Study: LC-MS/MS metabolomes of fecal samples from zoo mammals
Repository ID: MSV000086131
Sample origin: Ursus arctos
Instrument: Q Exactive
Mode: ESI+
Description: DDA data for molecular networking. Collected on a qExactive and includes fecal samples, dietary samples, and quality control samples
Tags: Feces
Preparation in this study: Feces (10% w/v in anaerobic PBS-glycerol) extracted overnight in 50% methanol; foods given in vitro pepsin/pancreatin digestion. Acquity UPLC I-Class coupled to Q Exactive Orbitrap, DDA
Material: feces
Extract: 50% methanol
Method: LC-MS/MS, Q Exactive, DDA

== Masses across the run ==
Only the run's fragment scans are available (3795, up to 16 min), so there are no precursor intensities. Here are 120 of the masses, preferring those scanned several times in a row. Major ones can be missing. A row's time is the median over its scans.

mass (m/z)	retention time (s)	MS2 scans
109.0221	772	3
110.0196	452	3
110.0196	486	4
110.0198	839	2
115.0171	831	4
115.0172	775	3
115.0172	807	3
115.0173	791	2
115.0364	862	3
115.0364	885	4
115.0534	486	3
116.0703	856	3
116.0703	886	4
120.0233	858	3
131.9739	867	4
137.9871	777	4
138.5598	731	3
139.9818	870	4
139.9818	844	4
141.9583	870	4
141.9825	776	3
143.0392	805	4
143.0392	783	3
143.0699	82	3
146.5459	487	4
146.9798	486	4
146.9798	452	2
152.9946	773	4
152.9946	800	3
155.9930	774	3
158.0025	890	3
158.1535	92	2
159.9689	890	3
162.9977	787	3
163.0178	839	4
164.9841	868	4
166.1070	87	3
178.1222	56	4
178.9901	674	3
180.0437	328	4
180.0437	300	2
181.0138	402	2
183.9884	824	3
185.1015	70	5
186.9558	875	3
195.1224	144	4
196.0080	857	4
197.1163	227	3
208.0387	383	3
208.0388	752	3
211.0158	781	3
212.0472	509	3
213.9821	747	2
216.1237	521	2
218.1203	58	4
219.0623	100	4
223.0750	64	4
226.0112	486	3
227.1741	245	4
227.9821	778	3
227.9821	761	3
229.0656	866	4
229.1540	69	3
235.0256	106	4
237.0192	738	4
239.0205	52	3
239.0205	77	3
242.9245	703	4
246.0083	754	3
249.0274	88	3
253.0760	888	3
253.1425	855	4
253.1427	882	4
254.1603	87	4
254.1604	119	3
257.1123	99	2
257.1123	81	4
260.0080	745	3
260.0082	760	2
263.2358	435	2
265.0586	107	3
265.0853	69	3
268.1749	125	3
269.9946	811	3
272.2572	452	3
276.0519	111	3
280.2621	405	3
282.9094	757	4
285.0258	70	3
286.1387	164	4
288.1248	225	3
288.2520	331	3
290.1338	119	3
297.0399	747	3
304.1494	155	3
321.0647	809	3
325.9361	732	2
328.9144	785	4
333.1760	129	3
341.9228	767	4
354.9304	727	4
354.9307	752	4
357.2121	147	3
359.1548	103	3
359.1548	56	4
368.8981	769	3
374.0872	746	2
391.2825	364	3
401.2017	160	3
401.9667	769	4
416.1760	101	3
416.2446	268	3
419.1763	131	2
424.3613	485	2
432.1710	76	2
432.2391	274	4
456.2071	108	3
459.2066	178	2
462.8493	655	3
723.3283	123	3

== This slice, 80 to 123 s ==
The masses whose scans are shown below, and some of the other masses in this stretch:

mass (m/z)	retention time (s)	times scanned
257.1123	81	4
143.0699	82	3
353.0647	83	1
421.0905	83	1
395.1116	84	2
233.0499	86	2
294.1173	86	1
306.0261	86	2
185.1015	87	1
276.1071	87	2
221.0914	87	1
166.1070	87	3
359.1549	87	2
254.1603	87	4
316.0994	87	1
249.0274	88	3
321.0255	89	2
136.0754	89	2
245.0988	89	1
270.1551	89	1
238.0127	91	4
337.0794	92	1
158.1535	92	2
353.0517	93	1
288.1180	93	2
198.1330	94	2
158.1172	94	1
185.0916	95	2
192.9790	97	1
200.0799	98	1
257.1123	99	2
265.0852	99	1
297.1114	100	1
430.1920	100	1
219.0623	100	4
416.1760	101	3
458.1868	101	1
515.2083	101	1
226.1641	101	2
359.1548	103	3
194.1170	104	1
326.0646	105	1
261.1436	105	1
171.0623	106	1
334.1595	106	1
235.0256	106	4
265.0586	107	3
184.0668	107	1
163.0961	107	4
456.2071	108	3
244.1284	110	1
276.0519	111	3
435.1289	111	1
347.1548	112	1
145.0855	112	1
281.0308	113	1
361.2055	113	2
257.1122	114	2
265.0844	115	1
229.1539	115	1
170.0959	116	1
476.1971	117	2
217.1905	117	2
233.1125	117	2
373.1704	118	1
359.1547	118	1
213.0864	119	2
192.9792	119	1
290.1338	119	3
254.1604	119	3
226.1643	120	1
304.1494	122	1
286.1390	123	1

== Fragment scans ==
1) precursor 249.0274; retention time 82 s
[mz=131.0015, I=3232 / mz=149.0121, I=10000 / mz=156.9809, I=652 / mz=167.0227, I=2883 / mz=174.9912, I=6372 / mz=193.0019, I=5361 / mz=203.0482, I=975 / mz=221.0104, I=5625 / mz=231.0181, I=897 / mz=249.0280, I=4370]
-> Likely metal adduct ion. (p = 0.68)

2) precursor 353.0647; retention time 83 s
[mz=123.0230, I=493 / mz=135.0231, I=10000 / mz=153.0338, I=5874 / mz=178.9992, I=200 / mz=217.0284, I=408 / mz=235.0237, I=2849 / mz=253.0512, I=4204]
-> Tentative formulas, best first: C14H18NaO7S+, score 0.36. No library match.

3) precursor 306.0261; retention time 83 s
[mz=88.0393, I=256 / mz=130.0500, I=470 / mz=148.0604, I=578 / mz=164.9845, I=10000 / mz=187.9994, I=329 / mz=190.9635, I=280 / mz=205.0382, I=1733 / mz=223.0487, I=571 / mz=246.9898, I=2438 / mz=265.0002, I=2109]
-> Probably not a sample metabolite as such: iron adduct ion, FeC10H15N2O4Na+. (p = 0.63)

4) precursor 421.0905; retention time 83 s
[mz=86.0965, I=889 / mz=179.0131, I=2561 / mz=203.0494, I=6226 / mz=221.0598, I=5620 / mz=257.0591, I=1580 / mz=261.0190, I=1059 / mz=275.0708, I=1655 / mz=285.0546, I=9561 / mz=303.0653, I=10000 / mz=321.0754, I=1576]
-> Small ions: 86.0965 C5H12N+. Formula: undetermined. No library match.

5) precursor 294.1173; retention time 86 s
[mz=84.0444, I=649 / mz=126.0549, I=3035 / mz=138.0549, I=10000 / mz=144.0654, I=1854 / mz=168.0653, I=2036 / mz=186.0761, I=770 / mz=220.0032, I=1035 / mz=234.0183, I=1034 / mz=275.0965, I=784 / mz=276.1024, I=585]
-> Tentatively N-Acetylmuramic Acid, CC(=O)NC1C(O)OC(CO)C(O)C1OC(C)C(=O)O (C11H19NO8, [M+H]+). (p = 0.61). Class: Organooxygen compounds.
Structure candidates for C11H19NO8 [M+H]+, most likely first:
- N-Acetylmuramic Acid, CC(=O)NC1C(O)OC(CO)C(O)C1OC(C)C(=O)O: 70%
- other: 30%
Assigned peaks:
- 84.0444: C4H6NO+
- 126.0549: C6H8NO2+ (C5H12O6 lost)
- 138.0549: C7H8NO2+
- 144.0654: C6H10NO3+ (C5H10O5 lost)
- 168.0653: C8H10NO3+
- 186.0761: C8H12NO4+ (C3H8O4 lost)

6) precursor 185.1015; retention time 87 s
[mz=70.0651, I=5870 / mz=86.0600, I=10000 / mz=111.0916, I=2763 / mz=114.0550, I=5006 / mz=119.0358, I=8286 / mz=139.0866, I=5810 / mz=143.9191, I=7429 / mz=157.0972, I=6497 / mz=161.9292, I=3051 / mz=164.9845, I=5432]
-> Small ions: 157.0972 C7H13N2O2+, 139.0866 C7H11N2O+, 114.0550 C5H8NO2+, 111.0916 C6H11N2+, 86.0600 C4H8NO+, 70.0651 C4H8N+. Possible markers: 70.0651 (proline immonium). Formula: undetermined. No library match.

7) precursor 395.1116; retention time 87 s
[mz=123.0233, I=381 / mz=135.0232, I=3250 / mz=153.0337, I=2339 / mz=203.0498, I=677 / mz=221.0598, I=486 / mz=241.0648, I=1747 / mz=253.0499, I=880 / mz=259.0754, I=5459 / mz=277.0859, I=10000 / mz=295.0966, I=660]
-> Tentative formulas, best first: C23H15N4O3+, score 0.41. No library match.

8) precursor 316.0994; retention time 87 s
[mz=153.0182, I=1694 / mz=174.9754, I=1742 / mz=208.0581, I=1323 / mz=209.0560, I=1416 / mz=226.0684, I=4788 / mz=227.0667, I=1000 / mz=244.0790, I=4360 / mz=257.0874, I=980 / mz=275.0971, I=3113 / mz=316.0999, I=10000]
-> Elutes with scan 5, and the two masses fit one molecule, C11H19NO8, as [M+H]+ there and [M+Na]+ here. Tentatively N-Acetylmuramic Acid, CC(=O)NC1C(O)OC(CO)C(O)C1OC(C)C(=O)O (C11H19NO8, [M+Na]+). (p = 0.58).
Structure candidates for C11H19NO8 [M+Na]+, most likely first:
- N-Acetylmuramic Acid, CC(=O)NC1C(O)OC(CO)C(O)C1OC(C)C(=O)O: 58%
- CC(=O)NC1C(O)OC(CO)C(O)C1OCCC(=O)O: 11%
- 2-Acetamido-4-O-(1-carboxyethyl)-2-deoxyglucose, CC(=O)NC1C(O)OC(CO)C(OC(C)C(=O)O)C1O: 7%
- other: 24%
Assigned peaks:
- 153.0182: C7H5O4+
- 208.0581: C8H11NNaO4+ (C3H8O4 lost)
- 226.0684: C8H13NNaO5+ (C3H6O3 lost)
- 244.0790: C8H15NNaO6+ (C3H4O2 lost)
- 316.0999: C11H19NNaO8+ (precursor)

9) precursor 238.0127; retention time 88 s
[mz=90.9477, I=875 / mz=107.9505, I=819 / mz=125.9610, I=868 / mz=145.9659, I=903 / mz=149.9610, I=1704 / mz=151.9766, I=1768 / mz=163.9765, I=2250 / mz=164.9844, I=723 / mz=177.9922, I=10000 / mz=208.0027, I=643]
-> Likely inorganic or metal-containing ion. (p = 0.80)

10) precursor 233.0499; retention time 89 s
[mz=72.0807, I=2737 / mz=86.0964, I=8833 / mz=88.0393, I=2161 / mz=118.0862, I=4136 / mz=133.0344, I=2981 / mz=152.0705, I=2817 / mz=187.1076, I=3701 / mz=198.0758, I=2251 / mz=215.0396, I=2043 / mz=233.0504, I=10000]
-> Losses from the precursor: H2O to 215.0396. Formula: undetermined. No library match.

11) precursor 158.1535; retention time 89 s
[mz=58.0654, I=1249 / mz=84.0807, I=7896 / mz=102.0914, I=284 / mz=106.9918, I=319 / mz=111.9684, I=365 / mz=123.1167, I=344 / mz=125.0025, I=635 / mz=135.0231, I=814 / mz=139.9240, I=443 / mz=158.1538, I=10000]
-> Tentatively 2,2,6,6-Tetramethyl-4-piperidinol, CC1(C)CC(O)CC(C)(C)N1 (C9H19NO, [M+H]+). A better scan would help confirm this. (p = 0.58).
Structure candidates for C9H19NO [M+H]+, most likely first:
- 2,2,6,6-Tetramethyl-4-piperidinol, CC1(C)CC(O)CC(C)(C)N1: 58%
- other: 42%
Assigned peaks:
- 58.0654: C3H8N+ (C6H12O lost)
- 84.0807: C5H10N+ (C4H10O lost)
- 123.1167: C9H15+ (H2O + NH3 lost)
- 158.1538: C9H20NO+ (precursor)

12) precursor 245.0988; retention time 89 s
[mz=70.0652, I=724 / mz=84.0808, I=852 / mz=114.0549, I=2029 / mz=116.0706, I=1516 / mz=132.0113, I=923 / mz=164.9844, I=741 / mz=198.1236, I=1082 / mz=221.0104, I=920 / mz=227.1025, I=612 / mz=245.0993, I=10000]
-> Formula: undetermined. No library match.

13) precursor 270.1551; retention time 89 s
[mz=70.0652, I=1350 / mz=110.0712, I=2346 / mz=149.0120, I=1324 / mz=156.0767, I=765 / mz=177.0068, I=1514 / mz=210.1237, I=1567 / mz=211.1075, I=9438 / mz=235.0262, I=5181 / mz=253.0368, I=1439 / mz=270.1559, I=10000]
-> Best ion formula, uncertain: C11H20N5O3+. (p = 0.54).
Assigned peaks:
- 70.0652: C4H8N+
- 110.0712: C5H8N3+ (C6H12N2O3 lost)
- 156.0767: C6H10N3O2+ (C5H10N2O lost)
- 210.1237: C10H16N3O2+ (CH4N2O lost)
- 211.1075: C10H15N2O3+ (CH5N3 lost)
- 270.1559: C11H20N5O3+ (precursor)

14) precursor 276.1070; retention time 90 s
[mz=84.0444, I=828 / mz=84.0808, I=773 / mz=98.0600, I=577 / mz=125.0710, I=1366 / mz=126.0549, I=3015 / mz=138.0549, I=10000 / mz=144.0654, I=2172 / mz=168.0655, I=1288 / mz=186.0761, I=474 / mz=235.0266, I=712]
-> Comes out with scan 5, and the two masses fit one molecule, C11H19NO8, as [M+H]+ there and [M+H-H2O]+ here. Likely N-Acetylmuramic Acid, CC(=O)NC1C(O)OC(CO)C(O)C1OC(C)C(=O)O (C11H19NO8, [M+H-H2O]+). (p = 0.75).
Structure candidates, most likely first:
- N-Acetylmuramic Acid, CC(=O)NC1C(O)OC(CO)C(O)C1OC(C)C(=O)O as [M+H-H2O]+: 75%
- CC(O)=NC1C2OCC(O2)C(O)C1OC(C)C(=O)O as [M+H]+: 13%
- other: 12%
Assigned peaks:
- 84.0444: C4H6NO+ (C7H12O6 lost)
- 84.0808: C5H10N+ (C6H8O7 lost)
- 98.0600: C5H8NO+ (C6H10O6 lost)
- 126.0549: C6H8NO2+ (C5H10O5 lost)
- 138.0549: C7H8NO2+ (C4H10O5 lost)
- 144.0654: C6H10NO3+ (C5H8O4 lost)
- 168.0655: C8H10NO3+ (C3H8O4 lost)
- 186.0761: C8H12NO4+ (C3H6O3 lost)

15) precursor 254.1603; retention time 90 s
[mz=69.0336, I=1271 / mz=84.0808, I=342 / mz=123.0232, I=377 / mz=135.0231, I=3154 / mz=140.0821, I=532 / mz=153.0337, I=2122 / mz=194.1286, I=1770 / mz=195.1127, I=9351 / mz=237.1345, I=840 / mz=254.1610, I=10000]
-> Tentatively Verpacamide A, NC(N)=NCCCC1NC(=O)C2CCCN2C1=O or a related isomer (C11H19N5O2, [M+H]+). (p = 0.54).
Assigned peaks:
- 69.0336: C4H5O+ (C7H15N5O lost)
- 140.0821: C6H10N3O+ (C5H10N2O lost)
- 194.1286: C10H16N3O+ (CH4N2O lost)
- 195.1127: C10H15N2O2+ (CH5N3 lost)
- 237.1345: C11H17N4O2+ (NH3 lost)
- 254.1610: C11H20N5O2+ (precursor)

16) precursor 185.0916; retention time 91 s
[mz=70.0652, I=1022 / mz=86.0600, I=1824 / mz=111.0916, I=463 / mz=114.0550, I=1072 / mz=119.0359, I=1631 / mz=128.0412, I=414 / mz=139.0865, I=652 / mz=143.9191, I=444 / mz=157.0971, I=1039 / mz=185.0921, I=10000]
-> Likely formula C8H12N2O3 ([M+H]+, ion C8H13N2O3+). A better scan would help confirm this. (p = 0.80).
Assigned peaks:
- 70.0652: C4H8N+ (C4H5NO3 lost)
- 86.0600: C4H8NO+ (C4H5NO2 lost)
- 111.0916: C6H11N2+ (C2H2O3 lost)
- 114.0550: C5H8NO2+ (C3H5NO lost)
- 119.0359: C7H5NO+•
- 139.0865: C7H11N2O+ (CH2O2 lost)
- 157.0971: C7H13N2O2+ (CO lost)
- 185.0921: C8H13N2O3+ (precursor)

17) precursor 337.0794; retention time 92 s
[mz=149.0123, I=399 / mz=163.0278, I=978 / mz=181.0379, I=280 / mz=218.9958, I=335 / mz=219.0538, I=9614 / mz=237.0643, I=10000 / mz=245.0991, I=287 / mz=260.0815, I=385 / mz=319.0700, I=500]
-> Tentative formulas, best first: C10H17N4O7S+, score 0.45. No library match.

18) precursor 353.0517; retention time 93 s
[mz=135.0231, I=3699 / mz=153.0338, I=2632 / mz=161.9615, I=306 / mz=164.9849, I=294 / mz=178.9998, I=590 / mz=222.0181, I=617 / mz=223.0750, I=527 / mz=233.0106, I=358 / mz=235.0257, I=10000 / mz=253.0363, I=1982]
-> Tentative formulas, best first: C14H14N2O7P+, score 0.82; C15H14ClN2O6+, score 0.13. If right, neutral C14H13N2O7P, [M+H]+. Assuming C14H14N2O7P+: fragments: 253.0363 C10H10N2O4P+, 235.0257 C10H8N2O3P+. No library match.

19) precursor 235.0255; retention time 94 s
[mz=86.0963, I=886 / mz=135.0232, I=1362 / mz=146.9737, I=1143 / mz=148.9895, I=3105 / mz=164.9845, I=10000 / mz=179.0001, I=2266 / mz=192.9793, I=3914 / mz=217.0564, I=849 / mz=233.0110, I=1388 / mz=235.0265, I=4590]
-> Probably not a sample metabolite as such: iron adduct ion, FeC7H15O5+. A better scan would help confirm this. (p = 0.92)

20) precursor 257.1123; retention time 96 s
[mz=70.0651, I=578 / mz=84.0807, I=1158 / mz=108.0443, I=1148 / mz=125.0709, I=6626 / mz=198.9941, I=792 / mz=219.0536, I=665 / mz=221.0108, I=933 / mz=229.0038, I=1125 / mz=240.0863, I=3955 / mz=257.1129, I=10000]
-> Tentatively 1-(beta-Ribofuranosyl)-1,4-dihydronicotinamide, NC(=O)C1=CN(C2OC(CO)C(O)C2O)C=CC1 (C11H16N2O5, [M+H]+). (p = 0.52).
Structure candidates for C11H16N2O5 [M+H]+, most likely first:
- 1-(beta-Ribofuranosyl)-1,4-dihydronicotinamide, NC(=O)C1=CN(C2OC(CO)C(O)C2O)C=CC1: 52%
- NC(=O)C1=CN(C2(O)COC(CO)C2O)C=CC1: 3%
- other: 45%
Assigned peaks:
- 70.0651: C4H8N+ (C7H9NO5 lost)
- 84.0807: C5H10N+ (C6H7NO5 lost)
- 108.0443: C6H6NO+ (C5H11NO4 lost)
- 125.0709: C6H9N2O+ (C5H8O4 lost)
- 240.0863: C11H14NO5+ (NH3 lost)
- 257.1129: C11H17N2O5+ (precursor)

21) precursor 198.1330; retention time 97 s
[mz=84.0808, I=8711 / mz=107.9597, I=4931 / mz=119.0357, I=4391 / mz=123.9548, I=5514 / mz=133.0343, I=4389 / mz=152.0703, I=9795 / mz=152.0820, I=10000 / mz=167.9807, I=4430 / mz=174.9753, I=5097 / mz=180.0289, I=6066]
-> Small ions: 84.0808 C5H10N+. Possible markers: 84.0808 (lysine or pipecolate immonium). Formula: undetermined. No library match.

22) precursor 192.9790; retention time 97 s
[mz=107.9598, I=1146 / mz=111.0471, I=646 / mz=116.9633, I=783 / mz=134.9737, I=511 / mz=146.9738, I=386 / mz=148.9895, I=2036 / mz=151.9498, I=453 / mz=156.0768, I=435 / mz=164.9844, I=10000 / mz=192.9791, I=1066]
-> Likely inorganic or metal-containing ion. (p = 0.80)

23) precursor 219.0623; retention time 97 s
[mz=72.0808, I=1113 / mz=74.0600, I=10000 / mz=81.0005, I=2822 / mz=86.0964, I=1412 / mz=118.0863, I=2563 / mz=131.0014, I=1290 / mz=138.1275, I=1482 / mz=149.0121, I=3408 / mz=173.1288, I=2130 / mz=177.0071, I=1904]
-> Small ions: 86.0964 C5H12N+, 74.0600 C3H8NO+, 72.0808 C4H10N+. Formula: undetermined. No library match.

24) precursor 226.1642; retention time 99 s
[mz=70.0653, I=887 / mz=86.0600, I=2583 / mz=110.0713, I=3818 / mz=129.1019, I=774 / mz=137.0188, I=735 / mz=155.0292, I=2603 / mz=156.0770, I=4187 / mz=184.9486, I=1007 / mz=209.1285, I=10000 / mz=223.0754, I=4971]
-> Small ions: 129.1019 C6H13N2O+, 70.0653 C4H8N+. Formula: undetermined. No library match.

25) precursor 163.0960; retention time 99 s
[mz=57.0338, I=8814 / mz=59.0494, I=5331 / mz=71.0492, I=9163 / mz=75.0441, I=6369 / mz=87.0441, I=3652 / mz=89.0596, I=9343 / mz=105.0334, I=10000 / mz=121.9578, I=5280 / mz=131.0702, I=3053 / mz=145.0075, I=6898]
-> Likely formula C7H14O4 ([M+H]+, ion C7H15O4+). (p = 0.80).
Assigned peaks:
- 57.0338: C3H5O+ (C4H10O3 lost)
- 59.0494: C3H7O+ (C4H8O3 lost)
- 71.0492: C4H7O+ (C3H8O3 lost)
- 75.0441: C3H7O2+ (C4H8O2 lost)
- 87.0441: C4H7O2+ (C3H8O2 lost)
- 89.0596: C4H9O2+ (C3H6O2 lost)
- 131.0702: C6H11O3+ (CH4O lost)

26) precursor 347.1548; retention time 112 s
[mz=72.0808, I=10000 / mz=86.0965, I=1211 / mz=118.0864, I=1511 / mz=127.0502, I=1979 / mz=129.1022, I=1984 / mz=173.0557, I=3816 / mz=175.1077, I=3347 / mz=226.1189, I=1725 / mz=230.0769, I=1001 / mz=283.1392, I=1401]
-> Likely formula C13H22N4O7 ([M+H]+, ion C13H23N4O7+). (p = 0.97).
Structure candidates for C13H22N4O7 [M+H]+, most likely first:
- CC(C)C(NC(=O)CNC(=O)C(CC(=O)O)NC(=O)CN)C(=O)O (in silico): 17%
- other: 83%
Assigned peaks:
- 72.0808: C4H10N+
- 86.0965: C5H12N+
- 118.0864: C5H12NO2+
- 127.0502: C5H7N2O2+
- 129.1022: C6H13N2O+
- 173.0557: C6H9N2O4+ (C7H14N2O3 lost)
- 175.1077: C7H15N2O3+ (C6H8N2O4 lost)
- 226.1189: C10H16N3O3+ (C3H7NO4 lost)
- 230.0769: C8H12N3O5+ (C5H11NO2 lost)
- 283.1392: C12H19N4O4+ (CH2O2 + H2O lost)

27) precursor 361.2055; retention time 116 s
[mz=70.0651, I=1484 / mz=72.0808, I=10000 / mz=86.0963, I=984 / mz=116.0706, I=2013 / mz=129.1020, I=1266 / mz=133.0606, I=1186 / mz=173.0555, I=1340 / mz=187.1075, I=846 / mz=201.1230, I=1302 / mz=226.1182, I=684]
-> Likely formula C15H28N4O6 ([M+H]+, ion C15H29N4O6+). A better scan would help confirm this. (p = 0.79).
Structure candidates for C15H28N4O6 [M+H]+, most likely first:
- CC(NC(=O)C(C)NC(=O)C(N)C(C)C)C(=O)NC(C(=O)O)C(C)O: 4%
- CC(N)C(=O)NC(C(=O)NC(C)C(=O)NC(C(=O)O)C(C)O)C(C)C: 3%
- CC(C)CC(N)C(=O)NCC(=O)NC(C)C(=O)NC(C(=O)O)C(C)O (in silico): 3%
- other: 90%
Assigned peaks:
- 70.0651: C4H8N+
- 72.0808: C4H10N+
- 86.0963: C5H12N+
- 116.0706: C5H10NO2+
- 129.1020: C6H13N2O+
- 133.0606: C4H9N2O3+
- 173.0555: C6H9N2O4+ (C9H20N2O2 lost)
- 187.1075: C8H15N2O3+ (C7H14N2O3 lost)
- 201.1230: C9H17N2O3+ (C6H12N2O3 lost)
- 226.1182: C10H16N3O3+ (C5H13NO3 lost)

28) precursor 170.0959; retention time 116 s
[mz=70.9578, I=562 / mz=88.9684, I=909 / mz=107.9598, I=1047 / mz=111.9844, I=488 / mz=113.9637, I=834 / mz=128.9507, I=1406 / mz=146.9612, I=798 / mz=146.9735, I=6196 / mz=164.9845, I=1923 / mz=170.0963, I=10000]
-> Likely inorganic or metal-containing ion. (p = 0.80)

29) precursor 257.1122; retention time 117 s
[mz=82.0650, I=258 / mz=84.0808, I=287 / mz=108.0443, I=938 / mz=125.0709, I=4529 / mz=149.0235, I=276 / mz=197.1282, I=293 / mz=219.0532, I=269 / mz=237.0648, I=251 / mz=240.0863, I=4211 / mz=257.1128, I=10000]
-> Tentatively 1-(beta-Ribofuranosyl)-1,4-dihydronicotinamide, NC(=O)C1=CN(C2OC(CO)C(O)C2O)C=CC1 (C11H16N2O5, [M+H]+). (p = 0.57).
Structure candidates for C11H16N2O5 [M+H]+, most likely first:
- 1-(beta-Ribofuranosyl)-1,4-dihydronicotinamide, NC(=O)C1=CN(C2OC(CO)C(O)C2O)C=CC1: 57%
- NC(=O)C1=CN(C2(O)COC(CO)C2O)C=CC1: 3%
- other: 40%
Assigned peaks:
- 82.0650: C5H8N+ (C6H9NO5 lost)
- 84.0808: C5H10N+ (C6H7NO5 lost)
- 108.0443: C6H6NO+ (C5H11NO4 lost)
- 125.0709: C6H9N2O+ (C5H8O4 lost)
- 149.0235: C8H5O3+
- 240.0863: C11H14NO5+ (NH3 lost)
- 257.1128: C11H17N2O5+ (precursor)

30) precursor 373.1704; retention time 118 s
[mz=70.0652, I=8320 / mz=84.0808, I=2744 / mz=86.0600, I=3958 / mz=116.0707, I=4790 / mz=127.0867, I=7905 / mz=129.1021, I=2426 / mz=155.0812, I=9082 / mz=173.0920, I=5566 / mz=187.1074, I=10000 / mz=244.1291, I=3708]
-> Likely formula C15H24N4O7 ([M+H]+, ion C15H25N4O7+). (p = 0.73).
Assigned peaks:
- 70.0652: C4H8N+
- 84.0808: C5H10N+
- 86.0600: C4H8NO+
- 116.0707: C5H10NO2+
- 127.0867: C6H11N2O+
- 129.1021: C6H13N2O+
- 155.0812: C7H11N2O2+
- 173.0920: C7H13N2O3+
- 187.1074: C8H15N2O3+ (C7H10N2O4 lost)
- 244.1291: C10H18N3O4+ (C5H7NO3 lost)

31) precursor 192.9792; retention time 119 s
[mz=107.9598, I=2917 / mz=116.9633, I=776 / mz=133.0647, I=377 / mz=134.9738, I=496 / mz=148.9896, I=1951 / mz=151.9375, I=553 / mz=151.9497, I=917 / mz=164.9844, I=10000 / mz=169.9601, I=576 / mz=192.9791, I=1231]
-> Likely inorganic or metal-containing ion. (p = 0.80)

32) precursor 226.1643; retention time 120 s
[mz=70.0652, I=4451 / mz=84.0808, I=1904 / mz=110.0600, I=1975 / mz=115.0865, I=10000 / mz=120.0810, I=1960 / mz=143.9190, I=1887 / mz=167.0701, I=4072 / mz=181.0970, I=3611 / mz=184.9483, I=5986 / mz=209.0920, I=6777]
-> Small ions: 115.0865 C5H11N2O+, 84.0808 C5H10N+, 70.0652 C4H8N+. Possible markers: 84.0808 (lysine or pipecolate immonium), 70.0652 (proline immonium). Formula: undetermined. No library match.

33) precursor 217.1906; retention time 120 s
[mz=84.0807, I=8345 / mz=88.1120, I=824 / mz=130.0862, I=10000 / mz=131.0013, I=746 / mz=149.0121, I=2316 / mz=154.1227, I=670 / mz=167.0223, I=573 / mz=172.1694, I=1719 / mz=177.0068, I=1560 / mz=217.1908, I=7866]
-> Likely formula C11H24N2O2 ([M+H]+, ion C11H25N2O2+). (p = 0.97). Class: Carboxylic acids and derivatives.
Structure candidates for C11H24N2O2 [M+H]+, most likely first:
- CCCC(C)NC(CCCCN)C(=O)O: 28%
- 2-amino-6-(pentan-2-ylamino)hexanoic acid, CCCC(C)NCCCCC(N)C(=O)O: 20%
- other: 52%
Assigned peaks:
- 84.0807: C5H10N+ (C6H15NO2 lost)
- 88.1120: C5H14N+ (C6H11NO2 lost)
- 130.0862: C6H12NO2+ (C5H13N lost)
- 154.1227: C9H16NO+
- 172.1694: C10H22NO+ (CH3NO lost)
- 217.1908: C11H25N2O2+ (precursor)

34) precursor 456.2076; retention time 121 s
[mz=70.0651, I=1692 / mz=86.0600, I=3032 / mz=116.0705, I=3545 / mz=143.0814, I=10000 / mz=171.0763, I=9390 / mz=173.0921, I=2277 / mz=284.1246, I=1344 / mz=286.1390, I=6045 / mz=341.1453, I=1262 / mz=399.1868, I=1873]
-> Likely formula C19H29N5O8 ([M+H]+, ion C19H30N5O8+). (p = 0.99).
Structure candidates for C19H29N5O8 [M+H]+, most likely first:
- NCC(=O)N1CC(O)CC1C(=O)N1CC(O)CC1C(=O)NCC(=O)N1CCCC1C(=O)O (in silico): 22%
- other: 78%
Assigned peaks:
- 70.0651: C4H8N+
- 86.0600: C4H8NO+
- 116.0705: C5H10NO2+
- 143.0814: C6H11N2O2+
- 171.0763: C7H11N2O3+
- 173.0921: C7H13N2O3+
- 284.1246: C12H18N3O5+ (C7H12N2O3 lost)
- 286.1390: C12H20N3O5+ (C7H10N2O3 lost)
- 341.1453: C14H21N4O6+ (C5H9NO2 lost)
- 399.1868: C17H27N4O7+ (C2H3NO lost)

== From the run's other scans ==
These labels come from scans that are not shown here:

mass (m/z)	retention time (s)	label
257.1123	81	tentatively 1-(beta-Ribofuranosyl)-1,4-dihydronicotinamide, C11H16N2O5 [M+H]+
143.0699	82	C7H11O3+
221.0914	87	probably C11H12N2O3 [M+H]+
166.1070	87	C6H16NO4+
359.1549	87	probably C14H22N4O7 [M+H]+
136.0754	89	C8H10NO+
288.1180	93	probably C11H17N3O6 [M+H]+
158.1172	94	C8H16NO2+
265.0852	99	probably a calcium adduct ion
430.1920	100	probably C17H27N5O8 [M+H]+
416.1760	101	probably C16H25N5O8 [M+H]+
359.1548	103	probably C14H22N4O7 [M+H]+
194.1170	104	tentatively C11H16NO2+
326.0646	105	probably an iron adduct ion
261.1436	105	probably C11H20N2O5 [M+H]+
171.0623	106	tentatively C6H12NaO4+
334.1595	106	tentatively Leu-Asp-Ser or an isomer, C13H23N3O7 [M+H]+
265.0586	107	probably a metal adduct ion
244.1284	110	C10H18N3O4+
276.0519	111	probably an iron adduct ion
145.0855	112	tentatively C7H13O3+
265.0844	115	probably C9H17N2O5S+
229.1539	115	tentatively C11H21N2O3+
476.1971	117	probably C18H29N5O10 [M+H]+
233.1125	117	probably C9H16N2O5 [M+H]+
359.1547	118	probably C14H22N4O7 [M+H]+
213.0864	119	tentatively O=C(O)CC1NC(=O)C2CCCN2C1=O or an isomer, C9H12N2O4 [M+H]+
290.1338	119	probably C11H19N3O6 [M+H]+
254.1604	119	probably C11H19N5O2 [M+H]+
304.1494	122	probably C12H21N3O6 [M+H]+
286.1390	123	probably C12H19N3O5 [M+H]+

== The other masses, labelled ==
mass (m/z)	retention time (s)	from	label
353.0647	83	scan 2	unknown
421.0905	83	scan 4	unknown
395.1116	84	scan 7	unknown
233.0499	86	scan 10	unknown
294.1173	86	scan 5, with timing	probably [M+H]+ of the molecule that gives 276.1071 (likely N-Acetylmuramic Acid)
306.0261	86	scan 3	probably an iron adduct ion
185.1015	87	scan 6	unknown
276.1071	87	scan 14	likely N-Acetylmuramic Acid, C11H19NO8 [M+H-H2O]+
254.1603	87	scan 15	tentatively Verpacamide A or an isomer, C11H19N5O2 [M+H]+
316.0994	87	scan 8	tentatively N-Acetylmuramic Acid, C11H19NO8 [M+Na]+
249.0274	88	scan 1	probably a metal adduct ion
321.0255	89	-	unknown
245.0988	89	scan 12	unknown
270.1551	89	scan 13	tentatively C11H20N5O3+
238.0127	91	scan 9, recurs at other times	probably an inorganic or metal-containing ion (perhaps background, or a peak's tail)
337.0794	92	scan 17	unknown
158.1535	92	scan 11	tentatively 2,2,6,6-Tetramethyl-4-piperidinol, C9H19NO [M+H]+, usually a lab contaminant
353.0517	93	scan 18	unknown
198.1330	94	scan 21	unknown
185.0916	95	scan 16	probably C8H12N2O3 [M+H]+
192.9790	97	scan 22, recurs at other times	probably an inorganic or metal-containing ion (perhaps background, or a peak's tail)
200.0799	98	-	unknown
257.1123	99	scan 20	tentatively 1-(beta-Ribofuranosyl)-1,4-dihydronicotinamide, C11H16N2O5 [M+H]+
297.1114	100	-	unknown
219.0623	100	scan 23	unknown
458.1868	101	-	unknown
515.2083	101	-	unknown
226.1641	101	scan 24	unknown
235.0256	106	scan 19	probably an iron adduct ion
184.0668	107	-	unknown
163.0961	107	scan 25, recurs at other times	probably C7H14O4 [M+H]+ (perhaps background, or a peak's tail)
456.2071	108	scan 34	probably C19H29N5O8 [M+H]+
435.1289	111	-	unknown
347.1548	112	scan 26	probably C13H22N4O7 [M+H]+
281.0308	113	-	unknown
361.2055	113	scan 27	probably C15H28N4O6 [M+H]+
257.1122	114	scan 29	tentatively 1-(beta-Ribofuranosyl)-1,4-dihydronicotinamide, C11H16N2O5 [M+H]+
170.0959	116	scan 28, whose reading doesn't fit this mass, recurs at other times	unknown (perhaps background, or a peak's tail)
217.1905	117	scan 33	probably C11H24N2O2 [M+H]+
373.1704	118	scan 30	probably C15H24N4O7 [M+H]+
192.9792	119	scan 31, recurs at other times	probably an inorganic or metal-containing ion (perhaps background, or a peak's tail)
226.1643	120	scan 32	unknown

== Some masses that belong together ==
- At 87 s, 2 masses probably come from one molecule, likely N-Acetylmuramic Acid (C11H19NO8): 276.1071 [M+H-H2O]+ and 294.1173 [M+H]+.